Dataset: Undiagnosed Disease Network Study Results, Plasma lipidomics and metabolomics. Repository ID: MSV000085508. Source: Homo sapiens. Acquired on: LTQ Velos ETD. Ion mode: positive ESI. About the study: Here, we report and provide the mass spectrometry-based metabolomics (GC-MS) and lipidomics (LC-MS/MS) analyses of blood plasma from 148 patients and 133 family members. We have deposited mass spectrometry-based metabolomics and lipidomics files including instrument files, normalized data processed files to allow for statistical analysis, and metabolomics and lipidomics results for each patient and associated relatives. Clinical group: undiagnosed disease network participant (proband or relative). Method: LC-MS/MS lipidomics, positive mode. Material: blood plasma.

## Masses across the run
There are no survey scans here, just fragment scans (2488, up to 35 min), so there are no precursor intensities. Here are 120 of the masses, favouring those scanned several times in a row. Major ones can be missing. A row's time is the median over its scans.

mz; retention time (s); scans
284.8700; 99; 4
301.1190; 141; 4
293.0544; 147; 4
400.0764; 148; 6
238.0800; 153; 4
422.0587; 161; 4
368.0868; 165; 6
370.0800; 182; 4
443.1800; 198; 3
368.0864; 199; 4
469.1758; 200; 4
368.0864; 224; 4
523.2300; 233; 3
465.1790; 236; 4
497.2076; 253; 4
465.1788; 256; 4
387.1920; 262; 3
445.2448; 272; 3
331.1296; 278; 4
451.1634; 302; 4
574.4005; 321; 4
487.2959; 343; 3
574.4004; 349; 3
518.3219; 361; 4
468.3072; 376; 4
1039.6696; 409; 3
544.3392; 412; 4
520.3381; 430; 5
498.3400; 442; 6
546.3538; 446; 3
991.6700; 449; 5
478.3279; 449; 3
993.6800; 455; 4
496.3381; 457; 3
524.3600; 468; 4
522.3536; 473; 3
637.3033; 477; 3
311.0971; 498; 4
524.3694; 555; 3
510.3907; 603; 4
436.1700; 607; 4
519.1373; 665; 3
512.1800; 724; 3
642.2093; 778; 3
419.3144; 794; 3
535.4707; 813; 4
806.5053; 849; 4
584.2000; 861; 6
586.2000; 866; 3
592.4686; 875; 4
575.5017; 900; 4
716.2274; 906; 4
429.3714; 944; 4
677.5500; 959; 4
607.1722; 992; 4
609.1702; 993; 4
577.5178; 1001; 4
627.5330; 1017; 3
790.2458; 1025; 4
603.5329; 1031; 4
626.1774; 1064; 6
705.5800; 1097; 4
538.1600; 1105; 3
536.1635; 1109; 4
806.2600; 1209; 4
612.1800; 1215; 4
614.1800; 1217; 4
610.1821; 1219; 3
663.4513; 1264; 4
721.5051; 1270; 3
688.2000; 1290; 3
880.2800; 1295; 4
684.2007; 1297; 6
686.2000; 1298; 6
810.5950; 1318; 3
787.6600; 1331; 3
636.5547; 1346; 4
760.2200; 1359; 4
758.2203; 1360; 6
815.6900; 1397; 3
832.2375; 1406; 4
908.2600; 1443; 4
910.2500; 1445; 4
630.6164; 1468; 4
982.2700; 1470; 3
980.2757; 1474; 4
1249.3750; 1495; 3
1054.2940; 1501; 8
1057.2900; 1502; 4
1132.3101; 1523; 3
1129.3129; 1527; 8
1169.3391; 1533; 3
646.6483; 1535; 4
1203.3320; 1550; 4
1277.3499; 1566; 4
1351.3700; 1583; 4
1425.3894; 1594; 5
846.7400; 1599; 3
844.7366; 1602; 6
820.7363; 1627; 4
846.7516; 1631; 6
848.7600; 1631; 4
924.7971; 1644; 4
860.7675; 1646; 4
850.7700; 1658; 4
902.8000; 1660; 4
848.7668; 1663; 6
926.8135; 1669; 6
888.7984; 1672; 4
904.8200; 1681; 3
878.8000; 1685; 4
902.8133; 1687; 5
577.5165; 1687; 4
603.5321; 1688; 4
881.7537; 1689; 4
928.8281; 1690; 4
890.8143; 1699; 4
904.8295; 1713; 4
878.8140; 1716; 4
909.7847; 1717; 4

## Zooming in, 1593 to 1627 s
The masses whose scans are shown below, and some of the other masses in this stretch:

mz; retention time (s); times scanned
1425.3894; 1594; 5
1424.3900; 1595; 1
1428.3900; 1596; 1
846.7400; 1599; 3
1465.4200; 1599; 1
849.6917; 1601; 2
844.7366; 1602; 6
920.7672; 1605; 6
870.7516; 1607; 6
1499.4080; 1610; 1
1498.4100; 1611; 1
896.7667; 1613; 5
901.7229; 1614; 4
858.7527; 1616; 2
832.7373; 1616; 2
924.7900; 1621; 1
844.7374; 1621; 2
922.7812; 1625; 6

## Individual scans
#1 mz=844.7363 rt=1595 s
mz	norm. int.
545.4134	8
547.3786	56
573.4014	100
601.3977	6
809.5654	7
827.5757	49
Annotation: Best ion formula, uncertain: C53H98NO6+. This scan alone may not settle the call. Much of the strong signal is not assigned to this ion.

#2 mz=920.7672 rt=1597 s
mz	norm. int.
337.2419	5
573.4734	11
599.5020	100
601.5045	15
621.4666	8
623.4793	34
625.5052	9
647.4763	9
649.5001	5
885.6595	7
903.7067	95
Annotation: Likely formula C59H98O6 ([M+NH4]+, ion C59H102NO6+). Much of the strong signal is not assigned to this ion.

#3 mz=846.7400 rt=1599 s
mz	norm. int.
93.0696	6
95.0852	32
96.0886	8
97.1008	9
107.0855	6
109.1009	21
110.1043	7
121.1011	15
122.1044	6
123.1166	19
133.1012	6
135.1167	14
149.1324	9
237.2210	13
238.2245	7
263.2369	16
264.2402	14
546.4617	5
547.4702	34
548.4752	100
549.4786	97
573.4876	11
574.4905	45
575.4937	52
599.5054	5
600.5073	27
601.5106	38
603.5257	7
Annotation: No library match. Formula: undetermined. Low-mass fragments fit 149.1324 C11H17+, 135.1167 C10H15+, 133.1012 C10H13+, 123.1166 C9H15+, 121.1011 C9H13+, 109.1009 C8H13+, 107.0855 C8H11+, 97.1008 C7H13+, 95.0852 C7H11+, 93.0696 C7H9+.

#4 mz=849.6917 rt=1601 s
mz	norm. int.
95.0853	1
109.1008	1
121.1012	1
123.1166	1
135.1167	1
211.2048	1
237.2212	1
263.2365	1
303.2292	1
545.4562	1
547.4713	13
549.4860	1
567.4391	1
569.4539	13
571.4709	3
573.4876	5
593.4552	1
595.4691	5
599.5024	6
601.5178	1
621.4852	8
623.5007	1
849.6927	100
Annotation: Best ion formula, uncertain: C53H94NaO6+.
Assigned peaks:
m/z 95.0853 C7H11+
m/z 109.1008 C8H13+
m/z 121.1012 C9H13+
m/z 123.1166 C9H15+
m/z 135.1167 C10H15+
m/z 211.2048 C14H27O+
m/z 237.2212 C16H29O+
m/z 263.2365 C18H31O+
m/z 303.2292 C18H32NaO2+
m/z 545.4562 C35H61O4+
m/z 547.4713 C35H63O4+
m/z 571.4709 C37H63O4+
m/z 573.4876 C37H65O4+
m/z 593.4552 C37H62NaO4+
m/z 595.4691 C37H64NaO4+
m/z 599.5024 C39H67O4+
m/z 621.4852 C39H66NaO4+
m/z 849.6927 C53H94NaO6+ precursor

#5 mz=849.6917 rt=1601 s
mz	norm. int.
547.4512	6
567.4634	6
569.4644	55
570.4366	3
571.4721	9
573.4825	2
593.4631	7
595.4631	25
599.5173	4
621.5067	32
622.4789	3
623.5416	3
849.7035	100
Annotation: The ion is C53H94NaO6+. This scan alone may not settle the call.

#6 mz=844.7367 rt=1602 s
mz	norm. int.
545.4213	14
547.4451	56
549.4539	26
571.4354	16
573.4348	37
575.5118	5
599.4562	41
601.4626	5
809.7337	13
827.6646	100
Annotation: Best ion formula, uncertain: C53H98NO6+. Much of the strong signal is not assigned to this ion.

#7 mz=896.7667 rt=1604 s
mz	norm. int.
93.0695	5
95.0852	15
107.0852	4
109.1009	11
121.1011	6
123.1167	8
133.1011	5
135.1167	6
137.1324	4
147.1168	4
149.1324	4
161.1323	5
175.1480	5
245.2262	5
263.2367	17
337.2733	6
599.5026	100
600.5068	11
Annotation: [M+NH4]+ of TG 54:6, C57H98O6 (rule-based lipid annotation). Only the total of carbons and double bonds is known.
Assigned peaks:
m/z 93.0695 C7H9+
m/z 95.0852 C7H11+
m/z 107.0852 C8H11+
m/z 109.1009 C8H13+
m/z 121.1011 C9H13+
m/z 123.1167 C9H15+
m/z 133.1011 C10H13+
m/z 135.1167 C10H15+
m/z 137.1324 C10H17+
m/z 147.1168 C11H15+
m/z 149.1324 C11H17+
m/z 161.1323 C12H17+
m/z 175.1480 C13H19+
m/z 245.2262 C18H29+
m/z 263.2367 C18H31O+
m/z 337.2733 C21H37O3+
m/z 599.5026 C39H67O4+

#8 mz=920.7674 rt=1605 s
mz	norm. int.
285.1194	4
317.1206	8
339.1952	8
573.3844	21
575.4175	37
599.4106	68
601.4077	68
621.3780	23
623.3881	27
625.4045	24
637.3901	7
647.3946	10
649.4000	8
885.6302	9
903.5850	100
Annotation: Best ion formula, uncertain: C59H102NO6+. Much of the strong signal is not assigned to this ion.

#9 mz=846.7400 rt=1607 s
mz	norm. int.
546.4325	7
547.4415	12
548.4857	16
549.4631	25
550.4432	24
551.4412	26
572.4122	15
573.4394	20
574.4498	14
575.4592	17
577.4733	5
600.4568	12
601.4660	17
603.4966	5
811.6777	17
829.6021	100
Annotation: Best ion formula, uncertain: C53H98NO6+. The selected precursor is its M+2 isotope peak.

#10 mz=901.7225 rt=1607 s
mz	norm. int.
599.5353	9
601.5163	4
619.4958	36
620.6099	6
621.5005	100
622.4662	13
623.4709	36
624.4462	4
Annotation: Comes out with scan 7, and together they fit one molecule, C57H98O6, as [M+NH4]+ there and [M+Na]+ here. So this ion is probably C57H98NaO6+.

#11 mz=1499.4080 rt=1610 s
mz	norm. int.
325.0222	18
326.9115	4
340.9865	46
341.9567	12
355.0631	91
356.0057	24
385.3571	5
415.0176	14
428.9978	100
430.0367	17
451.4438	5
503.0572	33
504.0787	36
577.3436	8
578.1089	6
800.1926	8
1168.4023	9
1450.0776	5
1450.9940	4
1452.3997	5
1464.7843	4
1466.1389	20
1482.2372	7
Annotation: Likely siloxane background ion. This scan alone may not settle the call. Confidence 0.93.

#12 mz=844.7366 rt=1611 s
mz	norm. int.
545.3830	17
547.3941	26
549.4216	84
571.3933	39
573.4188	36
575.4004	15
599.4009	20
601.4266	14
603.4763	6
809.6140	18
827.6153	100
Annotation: The ion is C53H98NO6+. This scan alone may not settle the call. Much of the strong signal is not assigned to this ion.

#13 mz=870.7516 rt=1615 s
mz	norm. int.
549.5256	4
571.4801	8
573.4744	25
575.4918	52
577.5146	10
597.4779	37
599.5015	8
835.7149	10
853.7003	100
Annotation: Best ion formula, uncertain: C55H100NO6+.

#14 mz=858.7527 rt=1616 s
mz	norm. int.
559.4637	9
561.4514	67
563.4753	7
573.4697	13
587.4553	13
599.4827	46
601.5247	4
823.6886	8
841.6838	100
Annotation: The ion is C54H100NO6+. This scan alone may not settle the call. Much of the strong signal is not assigned to this ion.

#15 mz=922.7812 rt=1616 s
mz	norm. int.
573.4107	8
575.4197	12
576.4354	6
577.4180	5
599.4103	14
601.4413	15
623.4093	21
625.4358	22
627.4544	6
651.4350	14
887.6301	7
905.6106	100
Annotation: The ion is C59H104NO6+. This scan alone may not settle the call. Much of the strong signal is not assigned to this ion.

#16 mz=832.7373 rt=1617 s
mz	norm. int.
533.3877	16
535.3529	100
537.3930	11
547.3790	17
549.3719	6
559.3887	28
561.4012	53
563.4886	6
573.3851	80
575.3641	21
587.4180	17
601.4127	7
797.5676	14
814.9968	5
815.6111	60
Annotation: Best ion formula, uncertain: C52H98NO6+. This scan alone may not settle the call. Much of the strong signal is not assigned to this ion.

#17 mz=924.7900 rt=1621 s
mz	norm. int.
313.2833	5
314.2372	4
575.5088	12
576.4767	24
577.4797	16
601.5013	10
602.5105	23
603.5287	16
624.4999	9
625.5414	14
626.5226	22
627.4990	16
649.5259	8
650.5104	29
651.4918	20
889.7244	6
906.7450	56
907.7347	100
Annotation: Best ion formula, uncertain: C59H104NO6+. The selected precursor is its M+2 isotope peak.

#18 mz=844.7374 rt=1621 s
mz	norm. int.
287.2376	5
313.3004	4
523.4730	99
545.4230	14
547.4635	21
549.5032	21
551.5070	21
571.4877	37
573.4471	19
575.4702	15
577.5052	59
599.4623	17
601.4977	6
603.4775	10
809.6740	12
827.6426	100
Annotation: The ion is C53H98NO6+.

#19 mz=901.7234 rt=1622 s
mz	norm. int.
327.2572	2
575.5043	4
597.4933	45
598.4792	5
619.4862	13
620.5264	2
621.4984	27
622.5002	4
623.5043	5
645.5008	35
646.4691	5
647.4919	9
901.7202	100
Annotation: This mass peaks at the same time as that of scan 7, and together they fit one molecule, C57H98O6, as [M+NH4]+ there and [M+Na]+ here. That would make the ion C57H98NaO6+.

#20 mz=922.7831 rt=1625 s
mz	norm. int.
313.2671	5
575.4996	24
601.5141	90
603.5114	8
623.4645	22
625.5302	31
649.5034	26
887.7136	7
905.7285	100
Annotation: Best ion formula, uncertain: C59H104NO6+. This scan alone may not settle the call.

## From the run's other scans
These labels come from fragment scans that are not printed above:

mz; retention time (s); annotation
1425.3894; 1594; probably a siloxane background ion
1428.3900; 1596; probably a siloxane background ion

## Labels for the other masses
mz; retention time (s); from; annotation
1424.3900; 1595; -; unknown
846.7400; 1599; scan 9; perhaps an isotope peak of C53H98NO6+
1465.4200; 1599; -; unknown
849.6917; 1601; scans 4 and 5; tentatively C53H94NaO6+
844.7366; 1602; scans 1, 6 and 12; tentatively C53H98NO6+ (the spectrum may be mixed)
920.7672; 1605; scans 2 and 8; probably C59H98O6 [M+NH4]+ (the spectrum may be mixed)
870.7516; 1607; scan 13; tentatively C55H100NO6+
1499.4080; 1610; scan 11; probably a siloxane background ion
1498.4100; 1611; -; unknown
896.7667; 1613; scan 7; TG 54:6, C57H98O6 [M+NH4]+
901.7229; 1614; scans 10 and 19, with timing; probably [M+Na]+ of the molecule that gives 896.7667 (TG 54:6)
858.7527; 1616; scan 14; probably C54H100NO6+ (the spectrum may be mixed)
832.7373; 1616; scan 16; tentatively C52H98NO6+ (the spectrum may be mixed)
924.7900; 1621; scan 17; perhaps an isotope peak of C59H104NO6+
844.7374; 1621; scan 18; probably C53H98NO6+
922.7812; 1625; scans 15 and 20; probably C59H104NO6+ (the spectrum may be mixed)

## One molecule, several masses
- At 1613 s, 2 masses probably come from one molecule, TG 54:6 (C57H98O6): 896.7667 [M+NH4]+ and 901.7229 [M+Na]+.